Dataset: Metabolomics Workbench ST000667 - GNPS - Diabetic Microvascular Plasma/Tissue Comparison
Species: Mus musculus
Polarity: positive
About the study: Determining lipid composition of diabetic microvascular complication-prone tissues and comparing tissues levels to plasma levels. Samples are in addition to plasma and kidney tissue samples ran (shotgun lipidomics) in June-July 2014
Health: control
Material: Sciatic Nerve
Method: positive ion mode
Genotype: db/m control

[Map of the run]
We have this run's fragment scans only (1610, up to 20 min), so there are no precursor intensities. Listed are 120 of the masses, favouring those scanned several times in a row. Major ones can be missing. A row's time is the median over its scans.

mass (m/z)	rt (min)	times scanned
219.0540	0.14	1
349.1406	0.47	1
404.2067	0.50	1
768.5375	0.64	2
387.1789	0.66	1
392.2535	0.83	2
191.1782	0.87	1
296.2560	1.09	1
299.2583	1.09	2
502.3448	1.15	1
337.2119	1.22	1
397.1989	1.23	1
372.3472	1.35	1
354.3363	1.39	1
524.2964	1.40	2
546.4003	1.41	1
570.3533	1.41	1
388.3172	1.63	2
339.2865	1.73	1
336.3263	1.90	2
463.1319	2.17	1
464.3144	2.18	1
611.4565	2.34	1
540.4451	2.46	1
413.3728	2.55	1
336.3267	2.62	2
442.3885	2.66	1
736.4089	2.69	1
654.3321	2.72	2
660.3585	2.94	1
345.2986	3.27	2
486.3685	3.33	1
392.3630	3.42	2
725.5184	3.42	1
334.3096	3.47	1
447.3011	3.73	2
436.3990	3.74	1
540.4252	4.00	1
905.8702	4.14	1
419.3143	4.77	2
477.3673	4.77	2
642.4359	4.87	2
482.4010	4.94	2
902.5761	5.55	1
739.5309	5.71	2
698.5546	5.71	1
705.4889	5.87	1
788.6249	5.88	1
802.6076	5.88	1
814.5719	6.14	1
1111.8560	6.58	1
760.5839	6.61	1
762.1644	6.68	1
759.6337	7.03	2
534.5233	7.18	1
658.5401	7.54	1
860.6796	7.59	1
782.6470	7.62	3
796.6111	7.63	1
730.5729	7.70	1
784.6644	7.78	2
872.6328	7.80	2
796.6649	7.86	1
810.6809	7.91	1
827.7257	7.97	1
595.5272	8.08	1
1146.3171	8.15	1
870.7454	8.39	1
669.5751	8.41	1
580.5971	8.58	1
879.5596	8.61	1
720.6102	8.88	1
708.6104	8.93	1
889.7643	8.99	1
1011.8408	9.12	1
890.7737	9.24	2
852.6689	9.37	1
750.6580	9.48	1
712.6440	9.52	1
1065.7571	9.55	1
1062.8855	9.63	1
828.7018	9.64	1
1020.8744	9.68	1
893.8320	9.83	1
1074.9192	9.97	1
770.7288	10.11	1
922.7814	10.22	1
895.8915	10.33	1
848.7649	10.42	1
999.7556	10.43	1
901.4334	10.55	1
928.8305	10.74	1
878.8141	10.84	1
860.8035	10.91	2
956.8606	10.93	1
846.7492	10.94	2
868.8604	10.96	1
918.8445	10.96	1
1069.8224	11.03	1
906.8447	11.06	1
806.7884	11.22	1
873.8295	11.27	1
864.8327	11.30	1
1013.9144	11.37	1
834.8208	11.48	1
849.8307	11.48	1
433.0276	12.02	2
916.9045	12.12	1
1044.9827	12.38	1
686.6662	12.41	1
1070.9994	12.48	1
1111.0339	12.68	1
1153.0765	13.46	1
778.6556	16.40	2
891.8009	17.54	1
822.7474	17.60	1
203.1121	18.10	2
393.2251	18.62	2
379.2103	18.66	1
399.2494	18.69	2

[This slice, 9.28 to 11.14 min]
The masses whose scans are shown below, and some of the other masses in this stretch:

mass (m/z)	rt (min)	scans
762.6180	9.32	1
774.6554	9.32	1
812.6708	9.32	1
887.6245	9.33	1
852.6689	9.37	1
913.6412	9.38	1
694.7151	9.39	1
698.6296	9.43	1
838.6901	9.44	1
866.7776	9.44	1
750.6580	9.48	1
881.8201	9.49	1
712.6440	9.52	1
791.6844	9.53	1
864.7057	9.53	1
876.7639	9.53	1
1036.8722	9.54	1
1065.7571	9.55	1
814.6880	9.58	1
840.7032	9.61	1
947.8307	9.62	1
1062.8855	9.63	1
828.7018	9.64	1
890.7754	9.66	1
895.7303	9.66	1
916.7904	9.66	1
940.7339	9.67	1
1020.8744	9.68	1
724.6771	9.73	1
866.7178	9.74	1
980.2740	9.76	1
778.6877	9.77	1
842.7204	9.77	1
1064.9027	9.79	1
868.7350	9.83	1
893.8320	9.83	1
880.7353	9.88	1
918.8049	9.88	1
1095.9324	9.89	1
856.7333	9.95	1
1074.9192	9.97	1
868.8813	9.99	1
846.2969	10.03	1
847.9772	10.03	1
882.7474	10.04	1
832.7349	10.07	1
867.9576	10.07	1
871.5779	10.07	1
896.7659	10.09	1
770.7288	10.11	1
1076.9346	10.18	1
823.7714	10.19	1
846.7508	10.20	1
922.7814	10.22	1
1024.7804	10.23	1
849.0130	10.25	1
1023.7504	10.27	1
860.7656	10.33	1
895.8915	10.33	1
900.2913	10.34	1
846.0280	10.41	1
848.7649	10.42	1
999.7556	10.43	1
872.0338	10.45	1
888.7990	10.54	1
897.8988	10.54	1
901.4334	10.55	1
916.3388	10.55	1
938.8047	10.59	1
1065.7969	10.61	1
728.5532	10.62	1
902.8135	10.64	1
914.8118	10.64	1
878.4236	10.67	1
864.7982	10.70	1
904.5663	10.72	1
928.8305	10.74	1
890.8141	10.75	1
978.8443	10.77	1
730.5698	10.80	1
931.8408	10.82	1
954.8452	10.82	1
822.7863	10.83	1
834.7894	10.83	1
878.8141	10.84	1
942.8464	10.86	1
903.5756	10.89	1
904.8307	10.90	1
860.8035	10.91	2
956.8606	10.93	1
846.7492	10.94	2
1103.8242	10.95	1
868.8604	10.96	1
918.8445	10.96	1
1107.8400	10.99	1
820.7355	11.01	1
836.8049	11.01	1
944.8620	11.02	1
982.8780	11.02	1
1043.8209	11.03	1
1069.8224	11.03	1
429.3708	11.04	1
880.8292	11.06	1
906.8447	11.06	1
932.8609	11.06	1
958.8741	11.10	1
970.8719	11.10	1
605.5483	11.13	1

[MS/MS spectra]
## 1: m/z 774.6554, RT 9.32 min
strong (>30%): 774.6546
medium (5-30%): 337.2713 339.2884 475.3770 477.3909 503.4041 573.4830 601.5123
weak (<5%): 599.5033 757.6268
Ion formula probably C48H88NO6+.
Peak formulas, by exact mass:
339.2884 C21H39O3+
475.3770 C30H51O4+
477.3909 C30H53O4+
599.5033 C39H67O4+
774.6546 C48H88NO6+ (precursor)

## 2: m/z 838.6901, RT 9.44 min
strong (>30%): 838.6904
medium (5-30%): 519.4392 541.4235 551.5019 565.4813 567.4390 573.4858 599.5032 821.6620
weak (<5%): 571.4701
Lipid: TG 50:7 (C53H88O6, [M+NH4]+).
Peak formulas, by exact mass:
519.4392 C33H59O4+
541.4235 C35H57O4+
551.5019 C35H67O4+
565.4813 C35H65O5+
567.4390 C37H59O4+
571.4701 C37H63O4+
573.4858 C37H65O4+
599.5032 C39H67O4+
821.6620 C53H89O6+ loss of NH3
838.6904 C53H92NO6+ (precursor)

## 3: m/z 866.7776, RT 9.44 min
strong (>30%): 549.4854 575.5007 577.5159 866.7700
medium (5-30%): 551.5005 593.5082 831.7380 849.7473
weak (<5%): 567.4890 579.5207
Ion formula C53H104NO7+; adduct and structure open.
Peak formulas, by exact mass:
549.4854 C35H65O4+
551.5005 C35H67O4+
577.5159 C37H69O4+
831.7380 C53H99O6+ loss of H2O + NH3

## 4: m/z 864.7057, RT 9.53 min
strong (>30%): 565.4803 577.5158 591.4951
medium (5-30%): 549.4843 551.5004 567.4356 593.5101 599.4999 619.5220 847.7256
Ion formula probably C55H94NO6+.
Peak formulas, by exact mass:
549.4843 C35H65O4+
551.5004 C35H67O4+
565.4803 C35H65O5+
577.5158 C37H69O4+
591.4951 C37H67O5+
593.5101 C37H69O5+
599.4999 C39H67O4+

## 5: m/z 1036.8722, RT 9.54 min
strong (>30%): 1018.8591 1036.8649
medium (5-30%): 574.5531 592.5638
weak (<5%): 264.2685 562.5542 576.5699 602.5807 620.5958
C62H118NO10+; most likely C62H117NO10 as [M+H]+. No structure assigned. Likely class: Sphingolipids.
Peak formulas, by exact mass:
264.2685 C18H34N+
574.5531 C38H72NO2+
592.5638 C38H74NO3+
1018.8591 C62H116NO9+ loss of H2O

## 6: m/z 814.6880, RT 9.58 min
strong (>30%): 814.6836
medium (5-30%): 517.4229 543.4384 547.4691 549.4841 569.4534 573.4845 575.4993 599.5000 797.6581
Level 4: C51H92NO6+.
Peak formulas, by exact mass:
517.4229 C33H57O4+
543.4384 C35H59O4+
547.4691 C35H63O4+
549.4841 C35H65O4+
569.4534 C37H61O4+
573.4845 C37H65O4+
599.5000 C39H67O4+

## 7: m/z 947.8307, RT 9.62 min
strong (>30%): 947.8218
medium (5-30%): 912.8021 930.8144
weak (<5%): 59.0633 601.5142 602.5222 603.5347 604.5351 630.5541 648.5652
Neutral losses: NH3 to 930.8144, H2O + NH3 to 912.8021.

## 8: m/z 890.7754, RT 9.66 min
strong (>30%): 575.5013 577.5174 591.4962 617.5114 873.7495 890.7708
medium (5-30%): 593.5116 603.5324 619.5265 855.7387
TG 52:3;O, C55H100O7, [M+NH4]+ (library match).
Peak formulas, by exact mass:
575.5013 C37H67O4+
577.5174 C37H69O4+
591.4962 C37H67O5+
617.5114 C39H69O5+
619.5265 C39H71O5+
855.7387 C55H99O6+ loss of H2O + NH3
873.7495 C55H101O7+ loss of NH3

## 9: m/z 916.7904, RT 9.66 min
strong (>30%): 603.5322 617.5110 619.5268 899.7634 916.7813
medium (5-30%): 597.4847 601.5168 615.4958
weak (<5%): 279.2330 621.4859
The ion is best explained as C57H106NO7+.
Peak formulas, by exact mass:
601.5168 C39H69O4+
603.5322 C39H71O4+
615.4958 C39H67O5+
617.5110 C39H69O5+
619.5268 C39H71O5+

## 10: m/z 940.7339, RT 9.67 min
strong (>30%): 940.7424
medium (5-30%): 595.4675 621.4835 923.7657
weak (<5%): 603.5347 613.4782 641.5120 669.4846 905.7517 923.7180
triacylglycerol; TG 58:12; C61H94O6; [M+NH4]+.
Peak formulas, by exact mass:
603.5347 C39H71O4+
641.5120 C41H69O5+
669.4846 C45H65O4+
923.7180 C61H95O6+ loss of NH3
940.7424 C61H98NO6+ (precursor)

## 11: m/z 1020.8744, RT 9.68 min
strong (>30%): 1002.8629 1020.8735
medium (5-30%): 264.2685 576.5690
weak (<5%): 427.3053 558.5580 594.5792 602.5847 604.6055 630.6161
C62H118NO9+; most likely C62H117NO9 as [M+H]+. No structure assigned. Likely class: Sphingolipids.
Candidates for C62H117NO9 [M+H]+, with the chance of each:
CCCCCCC=CCCCCCCCCCC(=O)OC1C(OCC(NC(=O)CCCCCCCCCCCCCCCCCCC)C(O)C=CCCCCCCCCCCCCC)OC(CO)C(O)C1O (in silico): 9%
CCCCCCCCC=CCCCCCCCC(=O)OCC1OC(OCC(NC(=O)CCCCCCCCCCCCCCCCCCC)C(O)C=CCCCCCCCCCCCCC)C(O)C(O)C1O (in silico): 5%
other: 86%
Peak formulas, by exact mass:
264.2685 C18H34N+
576.5690 C38H74NO2+
1002.8629 C62H116NO8+ loss of H2O
1020.8735 C62H118NO9+ (precursor)

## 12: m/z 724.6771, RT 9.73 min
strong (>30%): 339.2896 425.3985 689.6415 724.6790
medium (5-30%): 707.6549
C45H90NO5+; most likely C45H86O5 as [M+NH4]+. No structure assigned. Likely class: Glycerolipids.
Peak formulas, by exact mass:
339.2896 C21H39O3+
425.3985 C27H53O3+
689.6415 C45H85O4+ loss of H2O + NH3
707.6549 C45H87O5+ loss of NH3
724.6790 C45H90NO5+ (precursor)

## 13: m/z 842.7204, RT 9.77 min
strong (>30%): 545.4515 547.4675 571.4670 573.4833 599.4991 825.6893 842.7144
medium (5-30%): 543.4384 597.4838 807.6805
The ion is best explained as C53H96NO6+.
Peak formulas, by exact mass:
543.4384 C35H59O4+
597.4838 C39H65O4+

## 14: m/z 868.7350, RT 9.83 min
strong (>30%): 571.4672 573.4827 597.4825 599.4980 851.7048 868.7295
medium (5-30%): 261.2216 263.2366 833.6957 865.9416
Formula only (level 4): ion C55H98NO6+; adduct uncertain.
Peak formulas, by exact mass:
261.2216 C18H29O+
263.2366 C18H31O+

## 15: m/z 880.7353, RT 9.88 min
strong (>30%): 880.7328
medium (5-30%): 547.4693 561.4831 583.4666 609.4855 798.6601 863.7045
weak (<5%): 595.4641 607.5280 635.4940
Ion formula C56H98NO6+; adduct and structure open.
Peak formulas, by exact mass:
547.4693 C35H63O4+
607.5280 C38H71O5+
609.4855 C40H65O4+
798.6601 C50H88NO6+ loss of C6H10
880.7328 C56H98NO6+ (precursor)

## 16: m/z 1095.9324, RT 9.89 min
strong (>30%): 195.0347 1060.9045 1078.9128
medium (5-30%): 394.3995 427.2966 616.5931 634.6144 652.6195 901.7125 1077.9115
Neutral losses: NH3 to 1078.9128, H2O + NH3 to 1060.9045.

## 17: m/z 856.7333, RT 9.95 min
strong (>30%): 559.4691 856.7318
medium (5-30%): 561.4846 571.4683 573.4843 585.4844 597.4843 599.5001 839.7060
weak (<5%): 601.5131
The ion is best explained as C54H98NO6+.
Peak formulas, by exact mass:
559.4691 C36H63O4+
561.4846 C36H65O4+
571.4683 C37H63O4+
573.4843 C37H65O4+
585.4844 C38H65O4+
597.4843 C39H65O4+
599.5001 C39H67O4+
856.7318 C54H98NO6+ (precursor)

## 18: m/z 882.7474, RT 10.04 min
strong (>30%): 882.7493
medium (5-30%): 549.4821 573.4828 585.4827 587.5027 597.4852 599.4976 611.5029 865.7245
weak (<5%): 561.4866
Ion formula C56H100NO6+; adduct and structure open. Likely class: Glycerolipids.
Peak formulas, by exact mass:
561.4866 C36H65O4+
587.5027 C38H67O4+
597.4852 C39H65O4+
611.5029 C40H67O4+
865.7245 C56H97O6+ loss of NH3
882.7493 C56H100NO6+ (precursor)

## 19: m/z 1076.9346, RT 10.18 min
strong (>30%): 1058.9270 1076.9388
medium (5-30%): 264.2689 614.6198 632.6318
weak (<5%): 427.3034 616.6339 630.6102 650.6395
Lipid HexCer 60:3;O3 (C66H125NO9, [M+H]+); chains and positions are not fixed.
Peak formulas, by exact mass:
264.2689 C18H34N+
614.6198 C42H80NO+
632.6318 C42H82NO2+
1058.9270 C66H124NO8+ loss of H2O
1076.9388 C66H126NO9+ (precursor)

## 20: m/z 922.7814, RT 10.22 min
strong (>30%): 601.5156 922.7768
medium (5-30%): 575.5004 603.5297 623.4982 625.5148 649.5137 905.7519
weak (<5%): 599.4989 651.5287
The ion is best explained as C59H104NO6+.
Peak formulas, by exact mass:
575.5004 C37H67O4+
601.5156 C39H69O4+

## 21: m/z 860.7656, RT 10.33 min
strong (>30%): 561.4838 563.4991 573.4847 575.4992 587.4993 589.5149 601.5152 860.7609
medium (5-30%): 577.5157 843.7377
Level 4: C54H102NO6+.
Peak formulas, by exact mass:
573.4847 C37H65O4+
577.5157 C37H69O4+
601.5152 C39H69O4+

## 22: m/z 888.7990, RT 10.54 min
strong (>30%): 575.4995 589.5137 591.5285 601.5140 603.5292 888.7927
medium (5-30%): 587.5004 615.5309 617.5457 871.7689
Level 4: C56H106NO6+.
Peak formulas, by exact mass:
587.5004 C38H67O4+
615.5309 C40H71O4+

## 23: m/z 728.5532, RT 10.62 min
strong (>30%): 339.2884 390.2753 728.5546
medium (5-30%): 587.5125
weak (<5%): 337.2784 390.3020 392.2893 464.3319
C41H79NO7P+; most likely C41H78NO7P as [M+H]+. No structure assigned. This scan alone may not settle the call.
Peak formulas, by exact mass:
339.2884 C21H39O3+
390.2753 C20H41NO4P+
728.5546 C41H79NO7P+ (precursor)

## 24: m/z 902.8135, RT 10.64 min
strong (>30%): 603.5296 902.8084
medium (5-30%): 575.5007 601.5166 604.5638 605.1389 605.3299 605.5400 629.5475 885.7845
Formula only (level 4): ion C57H108NO6+; adduct uncertain.
Peak formulas, by exact mass:
575.5007 C37H67O4+
601.5166 C39H69O4+
604.5638 C39H74NO3+
629.5475 C41H73O4+

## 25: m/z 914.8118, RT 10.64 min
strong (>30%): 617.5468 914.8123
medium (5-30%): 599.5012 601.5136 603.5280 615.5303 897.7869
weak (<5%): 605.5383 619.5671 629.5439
Ion formula C58H108NO6+; adduct and structure open. Likely class: Glycerolipids.
Peak formulas, by exact mass:
599.5012 C39H67O4+
617.5468 C40H73O4+
619.5671 C40H75O4+
897.7869 C58H105O6+ loss of NH3
914.8123 C58H108NO6+ (precursor)

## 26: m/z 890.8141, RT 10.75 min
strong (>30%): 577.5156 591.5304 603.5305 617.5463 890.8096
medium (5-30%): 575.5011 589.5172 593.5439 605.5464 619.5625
Level 4: C56H108NO6+.
Peak formulas, by exact mass:
575.5011 C37H67O4+
577.5156 C37H69O4+
589.5172 C38H69O4+
605.5464 C39H73O4+
617.5463 C40H73O4+
619.5625 C40H75O4+
890.8096 C56H108NO6+ (precursor)

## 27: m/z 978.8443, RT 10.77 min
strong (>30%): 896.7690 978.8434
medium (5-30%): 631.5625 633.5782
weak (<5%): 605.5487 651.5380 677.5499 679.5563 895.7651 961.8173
Formula only (level 4): ion C63H112NO6+; adduct uncertain.
Peak formulas, by exact mass:
631.5625 C41H75O4+
633.5782 C41H77O4+
651.5380 C43H71O4+
677.5499 C45H73O4+
896.7690 C57H102NO6+ loss of C6H10
961.8173 C63H109O6+ loss of NH3
978.8434 C63H112NO6+ (precursor)

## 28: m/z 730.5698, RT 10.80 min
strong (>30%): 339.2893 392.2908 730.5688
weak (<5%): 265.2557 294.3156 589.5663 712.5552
Ion formula C41H81NO7P+; adduct and structure open. Likely class: Glycerophospholipids.
Peak formulas, by exact mass:
294.3156 C20H40N+
339.2893 C21H39O3+
392.2908 C20H43NO4P+
730.5688 C41H81NO7P+ (precursor)

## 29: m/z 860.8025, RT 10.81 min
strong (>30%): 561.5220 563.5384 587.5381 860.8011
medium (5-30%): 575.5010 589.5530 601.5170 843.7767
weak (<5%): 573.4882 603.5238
[M+NH4]+ of TG O-52:3, C55H102O5; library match, given at the level the spectrum supports. Class: ether triacylglycerol.
Peak formulas, by exact mass:
561.5220 C37H69O3+
563.5384 C37H71O3+
587.5381 C39H71O3+
860.8011 C55H106NO5+ (precursor)

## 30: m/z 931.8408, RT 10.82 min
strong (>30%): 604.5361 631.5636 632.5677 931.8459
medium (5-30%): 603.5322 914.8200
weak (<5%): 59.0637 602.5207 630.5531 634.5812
Ion formula probably C58H111N2O6+. This ion alone may not settle the call.
Peak formulas, by exact mass:
604.5361 C38H70NO4+
632.5677 C40H74NO4+
914.8200 C58H108NO6+ loss of NH3
931.8459 C58H111N2O6+ (precursor)

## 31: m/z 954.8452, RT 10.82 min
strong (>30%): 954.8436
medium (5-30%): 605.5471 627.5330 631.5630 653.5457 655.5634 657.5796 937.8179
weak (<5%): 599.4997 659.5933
triacylglycerol; TG 58:5; C61H108O6; [M+NH4]+. Sum composition; the individual chains are not resolved.
Peak formulas, by exact mass:
599.4997 C39H67O4+
605.5471 C39H73O4+
627.5330 C41H71O4+
631.5630 C41H75O4+
655.5634 C43H75O4+
657.5796 C43H77O4+
659.5933 C43H79O4+
937.8179 C61H109O6+ loss of NH3
954.8436 C61H112NO6+ (precursor)

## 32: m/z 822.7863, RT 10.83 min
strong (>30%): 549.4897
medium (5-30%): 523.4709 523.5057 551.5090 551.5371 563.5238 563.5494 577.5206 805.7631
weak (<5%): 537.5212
Ion formula C52H104NO5+; adduct and structure open.

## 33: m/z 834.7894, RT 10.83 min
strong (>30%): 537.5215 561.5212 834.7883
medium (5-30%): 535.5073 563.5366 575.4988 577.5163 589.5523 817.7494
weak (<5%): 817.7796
C53H104NO5+; most likely C53H100O5 as [M+NH4]+. No structure assigned. Likely class: Glycerolipids.
Peak formulas, by exact mass:
535.5073 C35H67O3+
537.5215 C35H69O3+
561.5212 C37H69O3+
563.5366 C37H71O3+
577.5163 C37H69O4+
589.5523 C39H73O3+
834.7883 C53H104NO5+ (precursor)

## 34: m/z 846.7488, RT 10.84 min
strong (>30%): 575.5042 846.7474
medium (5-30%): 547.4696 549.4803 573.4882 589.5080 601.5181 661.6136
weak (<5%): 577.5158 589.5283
Formula only (level 4): ion C53H100NO6+; adduct uncertain.
Peak formulas, by exact mass:
547.4696 C35H63O4+
573.4882 C37H65O4+
575.5042 C37H67O4+
577.5158 C37H69O4+
601.5181 C39H69O4+
661.6136 C43H81O4+
846.7474 C53H100NO6+ (precursor)

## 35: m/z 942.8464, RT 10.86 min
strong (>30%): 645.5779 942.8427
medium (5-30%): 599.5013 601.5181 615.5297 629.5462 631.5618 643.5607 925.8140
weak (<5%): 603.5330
Ion formula C60H112NO6+; adduct and structure open. Likely class: Glycerolipids.
Peak formulas, by exact mass:
599.5013 C39H67O4+
601.5181 C39H69O4+
603.5330 C39H71O4+
629.5462 C41H73O4+
631.5618 C41H75O4+
645.5779 C42H77O4+
942.8427 C60H112NO6+ (precursor)

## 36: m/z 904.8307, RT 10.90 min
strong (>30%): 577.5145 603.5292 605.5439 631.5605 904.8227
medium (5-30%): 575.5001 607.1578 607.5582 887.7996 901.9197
Formula only (level 4): ion C57H110NO6+; adduct uncertain.
Peak formulas, by exact mass:
575.5001 C37H67O4+

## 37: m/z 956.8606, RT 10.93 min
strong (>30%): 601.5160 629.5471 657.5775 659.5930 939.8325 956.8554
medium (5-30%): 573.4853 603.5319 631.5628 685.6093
Lipid: TG 58:4 (C61H110O6, [M+NH4]+).
Peak formulas, by exact mass:
573.4853 C37H65O4+
601.5160 C39H69O4+
603.5319 C39H71O4+
629.5471 C41H73O4+
631.5628 C41H75O4+
657.5775 C43H77O4+
659.5930 C43H79O4+
685.6093 C45H81O4+
939.8325 C61H111O6+ loss of NH3
956.8554 C61H114NO6+ (precursor)

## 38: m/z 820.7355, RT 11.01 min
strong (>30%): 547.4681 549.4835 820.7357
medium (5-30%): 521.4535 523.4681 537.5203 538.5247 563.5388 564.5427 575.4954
Ion formula C51H98NO6+; adduct and structure open.

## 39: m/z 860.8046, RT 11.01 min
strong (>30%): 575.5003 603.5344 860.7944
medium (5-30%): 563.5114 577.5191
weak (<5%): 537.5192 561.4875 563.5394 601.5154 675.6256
C55H106NO5+; most likely C55H102O5 as [M+NH4]+. No structure assigned. Likely class: Glycerolipids.
Peak formulas, by exact mass:
563.5394 C37H71O3+
575.5003 C37H67O4+
577.5191 C37H69O4+
603.5344 C39H71O4+

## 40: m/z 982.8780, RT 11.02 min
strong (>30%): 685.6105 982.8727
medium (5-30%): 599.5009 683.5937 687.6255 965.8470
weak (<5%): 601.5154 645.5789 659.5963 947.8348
Ion formula C63H116NO6+; adduct and structure open. Likely class: Glycerolipids.
Peak formulas, by exact mass:
599.5009 C39H67O4+
601.5154 C39H69O4+
645.5789 C42H77O4+
683.5937 C45H79O4+
685.6105 C45H81O4+
687.6255 C45H83O4+
982.8727 C63H116NO6+ (precursor)

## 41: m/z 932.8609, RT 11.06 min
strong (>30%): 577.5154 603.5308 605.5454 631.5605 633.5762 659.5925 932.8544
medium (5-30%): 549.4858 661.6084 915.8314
Formula only (level 4): ion C59H114NO6+; adduct uncertain.
Peak formulas, by exact mass:
549.4858 C35H65O4+
577.5154 C37H69O4+
603.5308 C39H71O4+
915.8314 C59H111O6+ loss of NH3

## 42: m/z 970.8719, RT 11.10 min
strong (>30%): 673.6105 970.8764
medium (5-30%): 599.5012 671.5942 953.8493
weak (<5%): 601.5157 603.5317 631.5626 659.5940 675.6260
triacylglycerol; TG 59:4; C62H112O6; [M+NH4]+.
Peak formulas, by exact mass:
599.5012 C39H67O4+
601.5157 C39H69O4+
603.5317 C39H71O4+
631.5626 C41H75O4+
659.5940 C43H79O4+
671.5942 C44H79O4+
673.6105 C44H81O4+
675.6260 C44H83O4+
953.8493 C62H113O6+ loss of NH3
970.8764 C62H116NO6+ (precursor)

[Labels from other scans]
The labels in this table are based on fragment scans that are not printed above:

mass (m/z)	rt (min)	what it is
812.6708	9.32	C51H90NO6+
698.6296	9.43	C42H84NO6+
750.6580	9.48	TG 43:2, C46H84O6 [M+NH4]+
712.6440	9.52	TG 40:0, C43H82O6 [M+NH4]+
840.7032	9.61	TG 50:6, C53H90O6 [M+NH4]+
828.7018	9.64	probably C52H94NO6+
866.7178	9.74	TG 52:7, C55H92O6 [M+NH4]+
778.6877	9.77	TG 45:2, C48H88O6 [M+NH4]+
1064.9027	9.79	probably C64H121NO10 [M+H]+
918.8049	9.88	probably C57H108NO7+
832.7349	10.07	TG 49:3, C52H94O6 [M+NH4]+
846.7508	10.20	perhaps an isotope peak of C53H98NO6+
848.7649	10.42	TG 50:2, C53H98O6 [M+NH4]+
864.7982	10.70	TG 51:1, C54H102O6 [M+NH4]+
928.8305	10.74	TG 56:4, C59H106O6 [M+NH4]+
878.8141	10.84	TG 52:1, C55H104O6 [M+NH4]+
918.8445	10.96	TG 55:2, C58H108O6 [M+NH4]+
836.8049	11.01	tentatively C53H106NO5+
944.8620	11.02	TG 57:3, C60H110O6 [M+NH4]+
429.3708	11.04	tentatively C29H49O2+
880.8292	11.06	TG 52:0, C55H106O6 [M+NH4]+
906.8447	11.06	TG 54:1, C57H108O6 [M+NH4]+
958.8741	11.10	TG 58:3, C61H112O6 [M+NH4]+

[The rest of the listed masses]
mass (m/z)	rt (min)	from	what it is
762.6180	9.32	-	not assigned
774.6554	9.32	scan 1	tentatively C48H88NO6+
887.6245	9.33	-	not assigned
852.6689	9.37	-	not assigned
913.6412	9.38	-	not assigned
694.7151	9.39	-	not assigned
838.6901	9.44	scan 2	TG 50:7, C53H88O6 [M+NH4]+
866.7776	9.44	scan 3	C53H104NO7+
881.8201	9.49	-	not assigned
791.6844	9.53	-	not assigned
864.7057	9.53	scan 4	tentatively C55H94NO6+
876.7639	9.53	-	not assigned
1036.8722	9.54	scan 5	probably C62H117NO10 [M+H]+
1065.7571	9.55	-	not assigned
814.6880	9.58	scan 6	C51H92NO6+
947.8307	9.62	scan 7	not assigned
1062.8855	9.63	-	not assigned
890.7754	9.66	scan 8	putatively TG 52:3;O, C55H100O7 [M+NH4]+
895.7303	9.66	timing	probably [M+Na]+ of the molecule that gives 890.7754 (putatively TG 52:3;O)
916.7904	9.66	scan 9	C57H106NO7+
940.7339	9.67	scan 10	TG 58:12, C61H94O6 [M+NH4]+
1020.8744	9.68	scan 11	probably C62H117NO9 [M+H]+
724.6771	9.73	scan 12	probably C45H86O5 [M+NH4]+
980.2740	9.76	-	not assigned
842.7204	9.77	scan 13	C53H96NO6+
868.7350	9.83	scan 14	C55H98NO6+
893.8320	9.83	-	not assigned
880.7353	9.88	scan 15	C56H98NO6+
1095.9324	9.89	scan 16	not assigned
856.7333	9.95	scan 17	C54H98NO6+
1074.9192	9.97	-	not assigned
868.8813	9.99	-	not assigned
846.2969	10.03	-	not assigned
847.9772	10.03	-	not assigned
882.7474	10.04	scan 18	C56H100NO6+
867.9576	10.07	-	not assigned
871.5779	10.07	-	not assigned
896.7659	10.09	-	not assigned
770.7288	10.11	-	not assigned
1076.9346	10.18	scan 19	HexCer 60:3;O3, C66H125NO9 [M+H]+
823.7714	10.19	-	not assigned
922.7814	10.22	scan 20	C59H104NO6+
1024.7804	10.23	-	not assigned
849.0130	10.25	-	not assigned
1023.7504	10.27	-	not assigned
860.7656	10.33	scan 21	C54H102NO6+
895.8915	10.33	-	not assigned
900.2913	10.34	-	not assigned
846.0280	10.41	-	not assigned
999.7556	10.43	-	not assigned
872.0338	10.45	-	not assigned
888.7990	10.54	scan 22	C56H106NO6+
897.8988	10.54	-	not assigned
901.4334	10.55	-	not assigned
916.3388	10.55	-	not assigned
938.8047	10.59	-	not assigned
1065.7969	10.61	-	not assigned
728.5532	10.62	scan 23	probably C41H78NO7P [M+H]+
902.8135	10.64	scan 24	C57H108NO6+
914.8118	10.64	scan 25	C58H108NO6+
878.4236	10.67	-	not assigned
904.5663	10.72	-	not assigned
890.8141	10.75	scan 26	C56H108NO6+
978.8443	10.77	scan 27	C63H112NO6+
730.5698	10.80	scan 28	C41H81NO7P+
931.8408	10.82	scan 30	tentatively C58H111N2O6+
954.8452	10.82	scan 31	TG 58:5, C61H108O6 [M+NH4]+
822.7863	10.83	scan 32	probably C52H104NO5+
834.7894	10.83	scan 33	probably C53H100O5 [M+NH4]+
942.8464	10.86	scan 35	C60H112NO6+
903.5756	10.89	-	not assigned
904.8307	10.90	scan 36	C57H110NO6+
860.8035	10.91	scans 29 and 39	putatively TG O-52:3, C55H102O5 [M+NH4]+
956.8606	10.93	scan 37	TG 58:4, C61H110O6 [M+NH4]+
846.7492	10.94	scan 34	C53H100NO6+
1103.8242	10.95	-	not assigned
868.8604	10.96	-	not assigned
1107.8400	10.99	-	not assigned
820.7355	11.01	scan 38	probably C51H98NO6+
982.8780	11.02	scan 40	C63H116NO6+
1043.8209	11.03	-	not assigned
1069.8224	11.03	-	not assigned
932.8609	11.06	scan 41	C59H114NO6+
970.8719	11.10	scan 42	TG 59:4, C62H112O6 [M+NH4]+
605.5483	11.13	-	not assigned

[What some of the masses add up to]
- At 9.66 min, 2 masses probably come from one molecule, putatively TG 52:3;O (C55H100O7): 890.7754 [M+NH4]+ and 895.7303 [M+Na]+.